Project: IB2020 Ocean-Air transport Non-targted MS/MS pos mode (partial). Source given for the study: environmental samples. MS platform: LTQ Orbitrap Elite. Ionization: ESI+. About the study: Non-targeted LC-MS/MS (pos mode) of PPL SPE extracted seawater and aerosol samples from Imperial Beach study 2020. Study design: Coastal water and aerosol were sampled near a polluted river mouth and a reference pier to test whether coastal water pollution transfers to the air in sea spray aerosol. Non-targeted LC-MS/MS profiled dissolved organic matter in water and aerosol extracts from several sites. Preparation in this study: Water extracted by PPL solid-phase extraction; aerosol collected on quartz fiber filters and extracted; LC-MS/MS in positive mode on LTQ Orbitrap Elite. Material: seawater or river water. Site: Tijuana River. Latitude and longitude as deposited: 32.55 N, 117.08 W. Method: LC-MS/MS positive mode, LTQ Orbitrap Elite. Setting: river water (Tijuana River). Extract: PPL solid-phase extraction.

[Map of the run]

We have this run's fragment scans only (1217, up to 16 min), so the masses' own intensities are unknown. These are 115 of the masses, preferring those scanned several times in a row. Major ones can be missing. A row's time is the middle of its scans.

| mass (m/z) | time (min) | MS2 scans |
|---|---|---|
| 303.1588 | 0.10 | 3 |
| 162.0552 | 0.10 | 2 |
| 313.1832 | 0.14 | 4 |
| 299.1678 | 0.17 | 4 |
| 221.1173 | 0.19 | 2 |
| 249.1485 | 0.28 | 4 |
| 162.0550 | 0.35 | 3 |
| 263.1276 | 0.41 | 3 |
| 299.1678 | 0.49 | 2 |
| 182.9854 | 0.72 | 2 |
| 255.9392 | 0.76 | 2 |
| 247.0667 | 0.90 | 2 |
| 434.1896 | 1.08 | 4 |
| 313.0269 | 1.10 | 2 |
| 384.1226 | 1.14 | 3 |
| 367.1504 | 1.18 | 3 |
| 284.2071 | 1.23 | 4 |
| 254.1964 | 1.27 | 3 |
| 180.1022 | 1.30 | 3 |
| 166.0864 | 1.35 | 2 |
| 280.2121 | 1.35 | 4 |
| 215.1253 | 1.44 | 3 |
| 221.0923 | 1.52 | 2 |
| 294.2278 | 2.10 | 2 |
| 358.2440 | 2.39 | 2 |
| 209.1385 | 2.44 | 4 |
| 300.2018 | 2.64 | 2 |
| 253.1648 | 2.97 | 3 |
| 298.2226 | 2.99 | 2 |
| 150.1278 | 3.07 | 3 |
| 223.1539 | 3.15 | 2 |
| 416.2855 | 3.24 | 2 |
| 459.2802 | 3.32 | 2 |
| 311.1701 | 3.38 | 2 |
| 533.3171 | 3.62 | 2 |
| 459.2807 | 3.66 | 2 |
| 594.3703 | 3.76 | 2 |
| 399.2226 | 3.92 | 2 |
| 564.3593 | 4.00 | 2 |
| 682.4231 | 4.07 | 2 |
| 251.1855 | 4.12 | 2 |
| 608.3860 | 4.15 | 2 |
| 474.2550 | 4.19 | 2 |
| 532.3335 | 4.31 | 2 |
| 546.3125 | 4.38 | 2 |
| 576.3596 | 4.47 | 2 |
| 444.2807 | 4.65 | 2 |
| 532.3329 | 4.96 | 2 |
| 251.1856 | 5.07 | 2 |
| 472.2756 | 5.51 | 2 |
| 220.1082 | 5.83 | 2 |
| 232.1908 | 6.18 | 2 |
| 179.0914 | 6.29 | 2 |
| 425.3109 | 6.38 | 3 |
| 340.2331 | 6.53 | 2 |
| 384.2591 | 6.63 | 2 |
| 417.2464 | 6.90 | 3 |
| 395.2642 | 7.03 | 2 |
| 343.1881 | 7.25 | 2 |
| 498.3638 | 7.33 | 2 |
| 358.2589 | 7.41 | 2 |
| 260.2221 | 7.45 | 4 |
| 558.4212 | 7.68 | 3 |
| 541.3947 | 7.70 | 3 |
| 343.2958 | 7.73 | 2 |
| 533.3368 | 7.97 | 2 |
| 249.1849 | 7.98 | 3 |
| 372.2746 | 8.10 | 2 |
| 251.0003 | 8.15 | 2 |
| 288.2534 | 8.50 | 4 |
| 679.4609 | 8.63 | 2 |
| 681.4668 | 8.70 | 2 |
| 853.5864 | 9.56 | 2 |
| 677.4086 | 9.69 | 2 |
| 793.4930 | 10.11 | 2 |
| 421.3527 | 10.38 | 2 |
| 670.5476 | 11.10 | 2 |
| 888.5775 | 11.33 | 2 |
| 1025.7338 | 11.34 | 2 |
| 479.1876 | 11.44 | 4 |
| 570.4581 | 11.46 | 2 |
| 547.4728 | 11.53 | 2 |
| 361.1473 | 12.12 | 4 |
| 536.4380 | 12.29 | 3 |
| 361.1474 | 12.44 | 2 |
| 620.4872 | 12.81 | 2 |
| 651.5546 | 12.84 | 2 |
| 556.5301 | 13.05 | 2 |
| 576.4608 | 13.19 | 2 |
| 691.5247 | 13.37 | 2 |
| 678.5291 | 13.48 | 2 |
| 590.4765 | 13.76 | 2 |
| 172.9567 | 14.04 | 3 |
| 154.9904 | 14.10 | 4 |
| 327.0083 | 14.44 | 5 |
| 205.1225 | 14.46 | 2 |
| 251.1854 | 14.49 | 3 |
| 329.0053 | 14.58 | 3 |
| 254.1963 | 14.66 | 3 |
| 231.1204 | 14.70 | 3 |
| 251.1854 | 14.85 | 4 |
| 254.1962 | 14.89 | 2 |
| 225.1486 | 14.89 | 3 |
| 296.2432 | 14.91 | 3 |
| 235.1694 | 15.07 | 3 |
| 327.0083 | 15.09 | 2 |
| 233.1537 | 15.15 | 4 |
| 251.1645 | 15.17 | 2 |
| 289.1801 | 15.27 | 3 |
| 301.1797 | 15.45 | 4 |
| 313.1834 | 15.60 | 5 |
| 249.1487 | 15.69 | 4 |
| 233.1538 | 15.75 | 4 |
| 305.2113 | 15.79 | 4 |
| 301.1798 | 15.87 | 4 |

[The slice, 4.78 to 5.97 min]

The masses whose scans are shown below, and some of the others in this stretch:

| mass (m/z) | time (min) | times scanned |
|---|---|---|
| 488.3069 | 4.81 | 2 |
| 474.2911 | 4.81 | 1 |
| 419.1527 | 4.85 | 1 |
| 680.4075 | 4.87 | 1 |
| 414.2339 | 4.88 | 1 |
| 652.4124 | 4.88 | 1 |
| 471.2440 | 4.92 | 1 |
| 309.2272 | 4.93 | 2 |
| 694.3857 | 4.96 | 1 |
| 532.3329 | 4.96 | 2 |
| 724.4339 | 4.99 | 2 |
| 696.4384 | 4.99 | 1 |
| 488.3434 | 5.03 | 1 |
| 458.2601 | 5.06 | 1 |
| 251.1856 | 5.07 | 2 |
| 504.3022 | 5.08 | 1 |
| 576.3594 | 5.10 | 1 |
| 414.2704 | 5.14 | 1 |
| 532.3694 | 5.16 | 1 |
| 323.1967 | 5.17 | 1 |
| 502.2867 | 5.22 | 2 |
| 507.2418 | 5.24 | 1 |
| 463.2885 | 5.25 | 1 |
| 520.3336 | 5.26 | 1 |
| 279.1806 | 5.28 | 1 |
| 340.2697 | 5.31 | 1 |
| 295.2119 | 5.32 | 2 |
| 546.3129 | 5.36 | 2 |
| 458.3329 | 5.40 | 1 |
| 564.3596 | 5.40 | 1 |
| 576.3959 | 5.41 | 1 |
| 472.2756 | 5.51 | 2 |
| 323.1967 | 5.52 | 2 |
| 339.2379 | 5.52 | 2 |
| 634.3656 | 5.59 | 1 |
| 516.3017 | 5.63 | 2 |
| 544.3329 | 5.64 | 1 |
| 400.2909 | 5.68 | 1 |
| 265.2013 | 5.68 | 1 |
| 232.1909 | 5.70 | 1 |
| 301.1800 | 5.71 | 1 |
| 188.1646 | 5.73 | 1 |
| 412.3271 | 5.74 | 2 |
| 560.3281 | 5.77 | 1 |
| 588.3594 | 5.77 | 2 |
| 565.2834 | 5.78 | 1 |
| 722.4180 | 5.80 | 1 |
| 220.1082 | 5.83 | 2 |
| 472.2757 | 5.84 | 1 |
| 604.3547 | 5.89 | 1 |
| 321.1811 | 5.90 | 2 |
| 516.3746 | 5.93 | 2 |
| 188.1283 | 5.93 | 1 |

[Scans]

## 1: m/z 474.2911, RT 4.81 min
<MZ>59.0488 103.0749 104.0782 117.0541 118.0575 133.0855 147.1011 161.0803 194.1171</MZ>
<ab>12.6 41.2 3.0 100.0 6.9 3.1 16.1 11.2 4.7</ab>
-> Tentatively COCCOCCOCCOCCOCCOCCOCCOCCOCC(=O)OC (C20H40O11, [M+NH4]+). Likely class: Carboxylic acids and derivatives.
Peak formulas, by exact mass:
  59.0488 C3H7O+
  103.0749 C5H11O2+
  117.0541 C5H9O3+
  147.1011 C7H15O3+
  161.0803 C7H13O4+
  194.1171 C11H16NO2+
Chance of each structure for C20H40O11 [M+NH4]+:
  COCCOCCOCCOCCOCCOCCOCCOCCOCC(=O)OC (68%)
  COCCOCCOCCOCCOCCOCCOCCOCCOCCC(=O)O (5%)
  other (27%)

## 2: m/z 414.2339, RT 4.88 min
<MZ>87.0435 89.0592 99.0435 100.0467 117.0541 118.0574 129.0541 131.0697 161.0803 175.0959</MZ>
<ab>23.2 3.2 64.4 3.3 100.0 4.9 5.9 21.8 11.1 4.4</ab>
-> C17H36NO10+; most likely C17H32O10 as [M+NH4]+. No structure assigned.
Peak formulas, by exact mass:
  87.0435 C4H7O2+
  99.0435 C5H7O2+
  117.0541 C5H9O3+
  129.0541 C6H9O3+
  131.0697 C6H11O3+
  161.0803 C7H13O4+
  175.0959 C8H15O4+
Chance of each structure for C17H32O10 [M+NH4]+:
  COC(=O)CCOCCOCCOCCOCCOCCOCCC(=O)O (22%)
  COC(=O)CCOCCOCCOCCOCCOCCOCC(=O)OC (10%)
  other (68%)

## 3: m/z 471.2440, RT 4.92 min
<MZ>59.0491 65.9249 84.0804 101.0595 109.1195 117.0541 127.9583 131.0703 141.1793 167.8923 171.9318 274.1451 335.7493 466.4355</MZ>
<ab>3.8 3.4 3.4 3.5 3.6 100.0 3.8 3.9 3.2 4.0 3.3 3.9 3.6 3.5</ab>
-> C20H39O12+; most likely C20H38O12 as [M+H]+. No structure assigned. A better scan would help confirm this.
Peak formulas, by exact mass:
  117.0541 C5H9O3+
Chance of each structure for C20H38O12 [M+H]+:
  O=C(O)CCOCCOCCOCCOCCOCCOCCOCCOCCC(=O)O (27%)
  COC(=O)COCCOCCOCCOCCOCCOCCOCCOCCC(=O)O (8%)
  COC(=O)COCCOCCOCCOCCOCCOCCOCCOCC(=O)OC (4%)
  other (61%)

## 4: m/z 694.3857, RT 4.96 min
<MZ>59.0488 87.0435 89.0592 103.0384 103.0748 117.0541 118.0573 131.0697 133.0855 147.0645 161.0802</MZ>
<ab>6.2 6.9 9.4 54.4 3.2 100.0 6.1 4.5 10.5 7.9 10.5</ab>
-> Tentatively COC(=O)COCCOCCOCCOCCOCCOCCOCCOCCOCCOCCOCCOCCOCC(=O)O (C29H56O17, [M+NH4]+). Likely class: Carboxylic acids and derivatives.
Peak formulas, by exact mass:
  59.0488 C3H7O+
  87.0435 C4H7O2+
  89.0592 C4H9O2+
  103.0384 C4H7O3+
  117.0541 C5H9O3+
  131.0697 C6H11O3+
  133.0855 C6H13O3+
  147.0645 C6H11O4+
  161.0802 C7H13O4+
Chance of each structure for C29H56O17 [M+NH4]+:
  COC(=O)COCCOCCOCCOCCOCCOCCOCCOCCOCCOCCOCCOCCOCC(=O)O (62%)
  other (38%)

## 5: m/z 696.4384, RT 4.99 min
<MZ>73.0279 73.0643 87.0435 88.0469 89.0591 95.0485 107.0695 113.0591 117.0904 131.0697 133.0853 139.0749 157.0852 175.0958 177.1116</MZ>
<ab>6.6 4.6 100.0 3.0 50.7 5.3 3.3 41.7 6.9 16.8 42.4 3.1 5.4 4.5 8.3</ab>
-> Tentatively HO-PEG15-OH, OCCOCCOCCOCCOCCOCCOCCOCCOCCOCCOCCOCCOCCOCCOCCO (C30H62O16, [M+NH4]+).
Peak formulas, by exact mass:
  73.0279 C3H5O2+
  73.0643 C4H9O+
  87.0435 C4H7O2+
  89.0591 C4H9O2+
  95.0485 C6H7O+
  113.0591 C6H9O2+
  117.0904 C6H13O2+
  131.0697 C6H11O3+
  133.0853 C6H13O3+
  157.0852 C8H13O3+
  175.0958 C8H15O4+
  177.1116 C8H17O4+
Chance of each structure for C30H62O16 [M+NH4]+:
  HO-PEG15-OH, OCCOCCOCCOCCOCCOCCOCCOCCOCCOCCOCCOCCOCCOCCOCCO (54%)
  COC(COCCOCCOCCOCCOCCOCCOCCOCCOCCOCCOCCOCCOCCO)OC (in silico) (3%)
  other (43%)

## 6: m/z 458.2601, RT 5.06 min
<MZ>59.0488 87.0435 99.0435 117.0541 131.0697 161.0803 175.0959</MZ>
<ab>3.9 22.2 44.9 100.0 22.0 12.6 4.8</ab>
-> C19H40NO11+; most likely C19H36O11 as [M+NH4]+. No structure assigned.
Peak formulas, by exact mass:
  87.0435 C4H7O2+
  99.0435 C5H7O2+
  117.0541 C5H9O3+
  131.0697 C6H11O3+
  161.0803 C7H13O4+
  175.0959 C8H15O4+
Chance of each structure for C19H36O11 [M+NH4]+:
  COC(=O)CCOCCOCCOCCOCCOCCOCCOCCC(=O)O (22%)
  COC(=O)CCOCCOCCOCCOCCOCCOCCOCC(=O)OC (14%)
  other (64%)

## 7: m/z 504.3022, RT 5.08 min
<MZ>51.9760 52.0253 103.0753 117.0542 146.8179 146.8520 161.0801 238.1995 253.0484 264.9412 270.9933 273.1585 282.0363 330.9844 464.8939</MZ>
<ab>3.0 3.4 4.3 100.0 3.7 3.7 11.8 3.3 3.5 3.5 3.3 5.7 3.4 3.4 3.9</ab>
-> [M+NH4]+ of C21H42O12, probably COC(=O)COCCOCCOCCOCCOCCOCCOCCOCCOCCO. A better scan would help confirm this.
Peak formulas, by exact mass:
  103.0753 C5H11O2+
  117.0542 C5H9O3+
  161.0801 C7H13O4+
Chance of each structure for C21H42O12 [M+NH4]+:
  COC(=O)COCCOCCOCCOCCOCCOCCOCCOCCOCCO (73%)
  other (27%)

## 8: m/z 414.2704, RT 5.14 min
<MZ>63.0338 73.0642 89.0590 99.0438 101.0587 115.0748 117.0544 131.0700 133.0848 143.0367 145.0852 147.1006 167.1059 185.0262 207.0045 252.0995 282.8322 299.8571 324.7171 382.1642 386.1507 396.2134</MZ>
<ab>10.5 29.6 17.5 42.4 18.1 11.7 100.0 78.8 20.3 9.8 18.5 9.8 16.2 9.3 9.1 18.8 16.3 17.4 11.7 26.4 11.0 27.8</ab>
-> C18H40NO9+; most likely C18H36O9 as [M+NH4]+. No structure assigned. A better scan would help confirm this.
Peak formulas, by exact mass:
  73.0642 C4H9O+
  89.0590 C4H9O2+
  99.0438 C5H7O2+
  101.0587 C5H9O2+
  115.0748 C6H11O2+
  117.0544 C5H9O3+
  131.0700 C6H11O3+
  133.0848 C6H13O3+
  145.0852 C7H13O3+
  147.1006 C7H15O3+
  167.1059 C10H15O2+
Chance of each structure for C18H36O9 [M+NH4]+:
  C=COCCOCCOCCOCCOCCOCCOCCOCCO (14%)
  CCCC(=O)OCCOCCOCCOCCOCCOCCOCCO (7%)
  CC(=O)CCOCCOCCOCCOCCOCCOCCOCCO (in silico) (3%)
  other (76%)

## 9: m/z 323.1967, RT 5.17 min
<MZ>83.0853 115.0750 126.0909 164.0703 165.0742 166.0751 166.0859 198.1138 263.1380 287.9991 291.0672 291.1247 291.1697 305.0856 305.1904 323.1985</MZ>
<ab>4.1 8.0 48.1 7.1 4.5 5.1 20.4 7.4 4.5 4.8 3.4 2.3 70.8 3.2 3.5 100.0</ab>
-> Formula candidates: C17H27N2O4+ 0.65. Assuming C17H27N2O4+: fragment formulas: 291.1697 C16H23N2O3+, 263.1380 C14H19N2O3+, 166.0859 C9H12NO2+, 164.0703 C9H10NO2+, 126.0909 C7H12NO+, 115.0750 C6H11O2+, 83.0853 C6H11+. Neutral losses: CH4O to 291.1697.

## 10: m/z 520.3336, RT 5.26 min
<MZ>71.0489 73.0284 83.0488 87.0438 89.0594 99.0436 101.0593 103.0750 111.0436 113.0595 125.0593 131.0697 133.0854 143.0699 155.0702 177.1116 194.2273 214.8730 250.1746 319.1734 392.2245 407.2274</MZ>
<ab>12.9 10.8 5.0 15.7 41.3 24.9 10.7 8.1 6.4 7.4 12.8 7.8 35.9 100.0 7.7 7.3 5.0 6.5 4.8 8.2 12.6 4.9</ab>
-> C22H50NO12+; most likely C22H46O12 as [M+NH4]+. No structure assigned.
Peak formulas, by exact mass:
  71.0489 C4H7O+
  73.0284 C3H5O2+
  83.0488 C5H7O+
  87.0438 C4H7O2+
  89.0594 C4H9O2+
  99.0436 C5H7O2+
  101.0593 C5H9O2+
  103.0750 C5H11O2+
  111.0436 C6H7O2+
  113.0595 C6H9O2+
  125.0593 C7H9O2+
  131.0697 C6H11O3+
  133.0854 C6H13O3+
  143.0699 C7H11O3+
  155.0702 C8H11O3+
  177.1116 C8H17O4+
Chance of each structure for C22H46O12 [M+NH4]+:
  undecaethylene glycol, OCCOCCOCCOCCOCCOCCOCCOCCOCCOCCOCCO (10%)
  other (90%)

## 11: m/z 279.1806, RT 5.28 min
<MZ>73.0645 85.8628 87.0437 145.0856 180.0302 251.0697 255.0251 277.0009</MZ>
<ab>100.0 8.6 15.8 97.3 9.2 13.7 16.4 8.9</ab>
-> C13H27O6+; most likely C13H26O6 as [M+H]+. No structure assigned.
Peak formulas, by exact mass:
  73.0645 C4H9O+
  87.0437 C4H7O2+
  145.0856 C7H13O3+

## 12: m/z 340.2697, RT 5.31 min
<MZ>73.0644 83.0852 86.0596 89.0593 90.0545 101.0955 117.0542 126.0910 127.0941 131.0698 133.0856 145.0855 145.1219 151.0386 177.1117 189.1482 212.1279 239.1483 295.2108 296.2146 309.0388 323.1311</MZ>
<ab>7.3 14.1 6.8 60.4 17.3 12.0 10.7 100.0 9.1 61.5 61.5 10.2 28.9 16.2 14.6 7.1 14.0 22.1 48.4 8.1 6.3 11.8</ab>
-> Composition C16H38NO6+; not identified further. A better scan would help confirm this.
Peak formulas, by exact mass:
  73.0644 C4H9O+
  83.0852 C6H11+
  89.0593 C4H9O2+
  101.0955 C6H13O+
  117.0542 C5H9O3+
  131.0698 C6H11O3+
  133.0856 C6H13O3+
  145.0855 C7H13O3+
  145.1219 C8H17O2+
  177.1117 C8H17O4+
  239.1483 C10H23O6+
  295.2108 C14H31O6+ (C2H7N lost)

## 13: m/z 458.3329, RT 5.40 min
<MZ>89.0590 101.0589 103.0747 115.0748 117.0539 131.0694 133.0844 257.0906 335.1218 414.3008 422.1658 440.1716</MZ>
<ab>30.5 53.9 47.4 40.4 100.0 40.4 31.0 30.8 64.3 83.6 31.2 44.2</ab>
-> C21H48NO9+; most likely C21H44O9 as [M+NH4]+. No structure assigned. Likely class: Organooxygen compounds. A better scan would help confirm this.
Peak formulas, by exact mass:
  89.0590 C4H9O2+
  101.0589 C5H9O2+
  103.0747 C5H11O2+
  115.0748 C6H11O2+
  117.0539 C5H9O3+
  131.0694 C6H11O3+
  133.0844 C6H13O3+

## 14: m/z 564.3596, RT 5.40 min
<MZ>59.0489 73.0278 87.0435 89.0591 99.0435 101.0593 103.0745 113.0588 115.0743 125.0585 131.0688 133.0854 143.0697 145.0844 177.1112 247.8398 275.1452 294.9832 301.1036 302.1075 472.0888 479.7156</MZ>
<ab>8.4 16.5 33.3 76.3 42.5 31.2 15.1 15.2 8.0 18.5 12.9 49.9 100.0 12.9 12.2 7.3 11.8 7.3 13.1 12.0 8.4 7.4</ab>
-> C24H54NO13+; most likely C24H50O13 as [M+NH4]+. No structure assigned.
Peak formulas, by exact mass:
  59.0489 C3H7O+
  73.0278 C3H5O2+
  87.0435 C4H7O2+
  89.0591 C4H9O2+
  99.0435 C5H7O2+
  101.0593 C5H9O2+
  103.0745 C5H11O2+
  113.0588 C6H9O2+
  115.0743 C6H11O2+
  125.0585 C7H9O2+
  131.0688 C6H11O3+
  133.0854 C6H13O3+
  143.0697 C7H11O3+
  145.0844 C7H13O3+
  177.1112 C8H17O4+
  302.1075 C9H20NO10+
Chance of each structure for C24H50O13 [M+NH4]+:
  dodecaethylene glycol, OCCOCCOCCOCCOCCOCCOCCOCCOCCOCCOCCOCCO (20%)
  other (80%)

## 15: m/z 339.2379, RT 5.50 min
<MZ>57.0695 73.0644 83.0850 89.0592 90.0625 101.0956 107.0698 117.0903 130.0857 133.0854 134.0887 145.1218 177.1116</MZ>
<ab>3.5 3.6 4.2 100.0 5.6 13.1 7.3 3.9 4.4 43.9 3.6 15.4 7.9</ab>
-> Tentatively CCCCOCCOCCOCCOCCOCCOCCO (C16H34O7, [M+H]+).
Peak formulas, by exact mass:
  83.0850 C6H11+
  89.0592 C4H9O2+
  101.0956 C6H13O+
  107.0698 C4H11O3+
  133.0854 C6H13O3+
  145.1218 C8H17O2+
  177.1116 C8H17O4+
Chance of each structure for C16H34O7 [M+H]+:
  CCCCOCCOCCOCCOCCOCCOCCO (66%)
  CCC(C)C(O)COCCOCCOCCOCCOCCO (4%)
  other (30%)

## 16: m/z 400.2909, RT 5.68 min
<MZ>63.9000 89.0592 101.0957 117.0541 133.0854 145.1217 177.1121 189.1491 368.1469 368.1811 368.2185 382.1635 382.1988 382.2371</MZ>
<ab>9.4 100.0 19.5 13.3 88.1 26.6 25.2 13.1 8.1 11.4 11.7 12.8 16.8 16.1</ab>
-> Tentatively CCCCOCCOCCOCCOCCOCCOCCOCCO (C18H38O8, [M+NH4]+).
Peak formulas, by exact mass:
  89.0592 C4H9O2+
  101.0957 C6H13O+
  117.0541 C5H9O3+
  133.0854 C6H13O3+
  145.1217 C8H17O2+
  177.1121 C8H17O4+
Chance of each structure for C18H38O8 [M+NH4]+:
  CCCCOCCOCCOCCOCCOCCOCCOCCO (70%)
  other (30%)

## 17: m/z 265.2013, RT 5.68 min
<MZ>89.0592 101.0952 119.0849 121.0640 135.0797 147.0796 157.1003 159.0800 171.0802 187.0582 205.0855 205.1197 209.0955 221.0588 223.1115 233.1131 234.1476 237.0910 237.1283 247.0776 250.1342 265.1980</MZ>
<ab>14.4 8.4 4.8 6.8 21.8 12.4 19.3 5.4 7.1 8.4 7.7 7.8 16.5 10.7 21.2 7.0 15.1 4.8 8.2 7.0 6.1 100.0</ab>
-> C13H29O5+; most likely C13H28O5 as [M+H]+. No structure assigned.

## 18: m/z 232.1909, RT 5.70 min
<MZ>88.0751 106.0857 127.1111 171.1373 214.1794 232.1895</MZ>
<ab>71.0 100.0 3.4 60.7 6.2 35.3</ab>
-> [M+H]+ of C12H25NO3, probably N,N-bis(2-hydroxyethyl)octanamide, CCCCCCCC(=O)N(CCO)CCO.
Peak formulas, by exact mass:
  88.0751 C4H10NO+
  106.0857 C4H12NO2+ (*N(CCO)CCO)
  171.1373 C10H19O2+ (C2H7NO lost)
  214.1794 C12H24NO2+ (H2O lost)
  232.1895 C12H26NO3+ precursor
Chance of each structure for C12H25NO3 [M+H]+:
  N,N-bis(2-hydroxyethyl)octanamide, CCCCCCCC(=O)N(CCO)CCO (78%)
  other (22%)

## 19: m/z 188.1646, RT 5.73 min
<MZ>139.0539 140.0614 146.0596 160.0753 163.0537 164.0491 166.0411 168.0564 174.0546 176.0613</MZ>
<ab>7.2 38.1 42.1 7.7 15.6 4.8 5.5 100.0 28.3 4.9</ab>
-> Composition C10H22NO2+; not identified further. A better scan would help confirm this.

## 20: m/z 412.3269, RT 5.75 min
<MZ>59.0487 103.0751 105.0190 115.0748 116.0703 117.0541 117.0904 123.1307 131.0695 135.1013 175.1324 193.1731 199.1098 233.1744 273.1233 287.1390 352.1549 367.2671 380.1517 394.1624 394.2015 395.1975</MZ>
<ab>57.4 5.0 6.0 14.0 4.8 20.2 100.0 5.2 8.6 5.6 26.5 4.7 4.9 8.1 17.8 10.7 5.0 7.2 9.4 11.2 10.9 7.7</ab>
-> C20H46NO7+; most likely C20H42O7 as [M+NH4]+. No structure assigned. Likely class: Organooxygen compounds. A better scan would help confirm this.
Peak formulas, by exact mass:
  59.0487 C3H7O+
  103.0751 C5H11O2+
  115.0748 C6H11O2+
  117.0541 C5H9O3+
  117.0904 C6H13O2+
  131.0695 C6H11O3+
  135.1013 C6H15O3+
  175.1324 C9H19O3+
  367.2671 C18H39O7+ (C2H7N lost)
Chance of each structure for C20H42O7 [M+NH4]+:
  CCOC(C)COC(C)COC(C)COC(C)COC(C)COC(C)CO (35%)
  CCOCC(C)OCC(C)OCC(C)OCC(C)OCC(C)OCC(C)O (22%)
  other (43%)

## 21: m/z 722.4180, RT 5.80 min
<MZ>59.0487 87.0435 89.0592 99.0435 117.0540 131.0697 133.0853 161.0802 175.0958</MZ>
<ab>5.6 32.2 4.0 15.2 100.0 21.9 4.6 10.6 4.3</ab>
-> Tentatively COC(=O)CCOCCOCCOCCOCCOCCOCCOCCOCCOCCOCCOCCOCCOCC(=O)OC or a related isomer (C31H60O17, [M+NH4]+). Likely class: Carboxylic acids and derivatives.
Peak formulas, by exact mass:
  59.0487 C3H7O+
  87.0435 C4H7O2+
  99.0435 C5H7O2+
  117.0540 C5H9O3+
  131.0697 C6H11O3+
  133.0853 C6H13O3+
  161.0802 C7H13O4+
  175.0958 C8H15O4+
Chance of each structure for C31H60O17 [M+NH4]+:
  COC(=O)CCOCCOCCOCCOCCOCCOCCOCCOCCOCCOCCOCCOCCOCC(=O)OC (28%)
  COC(=O)CCOCCOCCOCCOCCOCCOCCOCCOCCOCCOCCOCCOCCOCCC(=O)O (22%)
  other (50%)

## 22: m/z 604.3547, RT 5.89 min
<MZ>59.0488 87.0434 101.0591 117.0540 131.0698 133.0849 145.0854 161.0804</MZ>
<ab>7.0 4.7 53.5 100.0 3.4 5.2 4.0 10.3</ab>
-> C26H54NO14+; most likely C26H50O14 as [M+NH4]+. No structure assigned.
Peak formulas, by exact mass:
  59.0488 C3H7O+
  87.0434 C4H7O2+
  101.0591 C5H9O2+
  117.0540 C5H9O3+
  133.0849 C6H13O3+
  145.0854 C7H13O3+
  161.0804 C7H13O4+
Chance of each structure for C26H50O14 [M+NH4]+:
  COC(=O)CCOCCOCCOCCOCCOCCOCCOCCOCCOCCOCCC(=O)OC (12%)
  CCOC(=O)CCOCCOCCOCCOCCOCCOCCOCCOCCOCCOCC(=O)OC (9%)
  COC(=O)COCCOCCOCCOCCOCCOCCOCCOCCOCCOCCOCC1CO1 (in silico) (3%)
  other (76%)

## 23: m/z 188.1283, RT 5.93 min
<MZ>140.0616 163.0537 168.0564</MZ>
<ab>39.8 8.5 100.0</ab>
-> Ion formula probably C9H18NO3+. A better scan would help confirm this.

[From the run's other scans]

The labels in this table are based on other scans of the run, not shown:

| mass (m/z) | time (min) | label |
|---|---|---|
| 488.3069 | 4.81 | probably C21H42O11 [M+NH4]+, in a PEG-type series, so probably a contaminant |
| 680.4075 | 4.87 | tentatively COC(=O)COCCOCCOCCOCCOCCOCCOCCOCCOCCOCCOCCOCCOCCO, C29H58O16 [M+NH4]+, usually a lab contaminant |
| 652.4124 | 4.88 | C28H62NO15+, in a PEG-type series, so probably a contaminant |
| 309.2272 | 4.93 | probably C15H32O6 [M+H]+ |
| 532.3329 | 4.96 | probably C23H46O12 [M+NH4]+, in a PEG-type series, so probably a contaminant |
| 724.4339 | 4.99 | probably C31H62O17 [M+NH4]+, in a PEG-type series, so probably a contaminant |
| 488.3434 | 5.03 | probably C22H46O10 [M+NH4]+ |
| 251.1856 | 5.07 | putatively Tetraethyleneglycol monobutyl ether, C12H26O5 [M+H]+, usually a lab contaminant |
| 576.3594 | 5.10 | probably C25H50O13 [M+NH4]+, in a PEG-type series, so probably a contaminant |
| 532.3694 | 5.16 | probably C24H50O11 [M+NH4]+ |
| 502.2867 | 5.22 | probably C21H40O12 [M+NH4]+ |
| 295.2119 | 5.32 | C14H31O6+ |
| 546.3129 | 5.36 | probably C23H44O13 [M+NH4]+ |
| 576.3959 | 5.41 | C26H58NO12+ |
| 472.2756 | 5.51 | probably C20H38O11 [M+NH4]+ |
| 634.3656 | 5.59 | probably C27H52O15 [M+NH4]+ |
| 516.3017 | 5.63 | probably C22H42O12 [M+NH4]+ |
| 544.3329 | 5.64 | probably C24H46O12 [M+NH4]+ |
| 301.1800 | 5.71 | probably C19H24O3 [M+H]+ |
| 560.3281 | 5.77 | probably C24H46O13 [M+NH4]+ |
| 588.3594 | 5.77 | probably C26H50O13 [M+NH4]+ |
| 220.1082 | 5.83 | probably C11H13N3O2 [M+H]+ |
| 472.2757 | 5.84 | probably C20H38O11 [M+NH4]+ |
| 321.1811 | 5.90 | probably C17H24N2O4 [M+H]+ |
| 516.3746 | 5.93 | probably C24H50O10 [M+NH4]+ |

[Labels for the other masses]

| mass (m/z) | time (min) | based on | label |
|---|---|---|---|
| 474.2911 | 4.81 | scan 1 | tentatively COCCOCCOCCOCCOCCOCCOCCOCCOCC(=O)OC, C20H40O11 [M+NH4]+, usually a lab contaminant |
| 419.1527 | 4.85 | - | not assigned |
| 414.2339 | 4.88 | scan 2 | probably C17H32O10 [M+NH4]+ |
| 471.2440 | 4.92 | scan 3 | probably C20H38O12 [M+H]+ |
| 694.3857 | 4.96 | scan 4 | tentatively COC(=O)COCCOCCOCCOCCOCCOCCOCCOCCOCCOCCOCCOCCOCC(=O)O, C29H56O17 [M+NH4]+, usually a lab contaminant |
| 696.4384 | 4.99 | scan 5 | tentatively HO-PEG15-OH, C30H62O16 [M+NH4]+, usually a lab contaminant |
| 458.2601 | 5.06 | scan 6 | probably C19H36O11 [M+NH4]+ |
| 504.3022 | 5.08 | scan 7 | likely COC(=O)COCCOCCOCCOCCOCCOCCOCCOCCOCCO, C21H42O12 [M+NH4]+, usually a lab contaminant |
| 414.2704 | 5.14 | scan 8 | probably C18H36O9 [M+NH4]+ |
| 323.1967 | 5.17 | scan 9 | not assigned |
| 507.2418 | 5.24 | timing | probably [M+Na]+ of the molecule that gives 502.2867 (C21H40O12) |
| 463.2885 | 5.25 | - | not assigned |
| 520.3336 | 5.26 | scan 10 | probably C22H46O12 [M+NH4]+ |
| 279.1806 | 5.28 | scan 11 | probably C13H26O6 [M+H]+ |
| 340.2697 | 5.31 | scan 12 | probably C16H38NO6+ |
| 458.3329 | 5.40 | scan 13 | probably C21H44O9 [M+NH4]+ |
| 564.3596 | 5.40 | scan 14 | probably C24H50O13 [M+NH4]+ |
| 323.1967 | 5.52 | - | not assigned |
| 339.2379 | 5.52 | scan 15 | tentatively CCCCOCCOCCOCCOCCOCCOCCO, C16H34O7 [M+H]+, usually a lab contaminant |
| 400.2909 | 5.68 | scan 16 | tentatively CCCCOCCOCCOCCOCCOCCOCCOCCO, C18H38O8 [M+NH4]+, usually a lab contaminant |
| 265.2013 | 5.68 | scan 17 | probably C13H28O5 [M+H]+ |
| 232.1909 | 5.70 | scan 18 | likely N,N-bis(2-hydroxyethyl)octanamide, C12H25NO3 [M+H]+, usually a lab contaminant |
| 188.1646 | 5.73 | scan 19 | probably C10H22NO2+ |
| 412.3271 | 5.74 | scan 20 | probably C20H42O7 [M+NH4]+ |
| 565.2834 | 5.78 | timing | probably [M+Na]+ of the molecule that gives 560.3281 (C24H46O13) |
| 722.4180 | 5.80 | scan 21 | tentatively COC(=O)CCOCCOCCOCCOCCOCCOCCOCCOCCOCCOCCOCCOCCOCC(=O)OC or an isomer, C31H60O17 [M+NH4]+, usually a lab contaminant |
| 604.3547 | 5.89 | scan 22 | probably C26H50O14 [M+NH4]+ |
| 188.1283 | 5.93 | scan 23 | tentatively C9H18NO3+ |

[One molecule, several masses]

- At 5.22 min, 2 masses probably come from one molecule, C21H40O12: 502.2867 [M+NH4]+ and 507.2418 [M+Na]+.
- At 5.77 min, 2 masses probably come from one molecule, C24H46O13: 560.3281 [M+NH4]+ and 565.2834 [M+Na]+.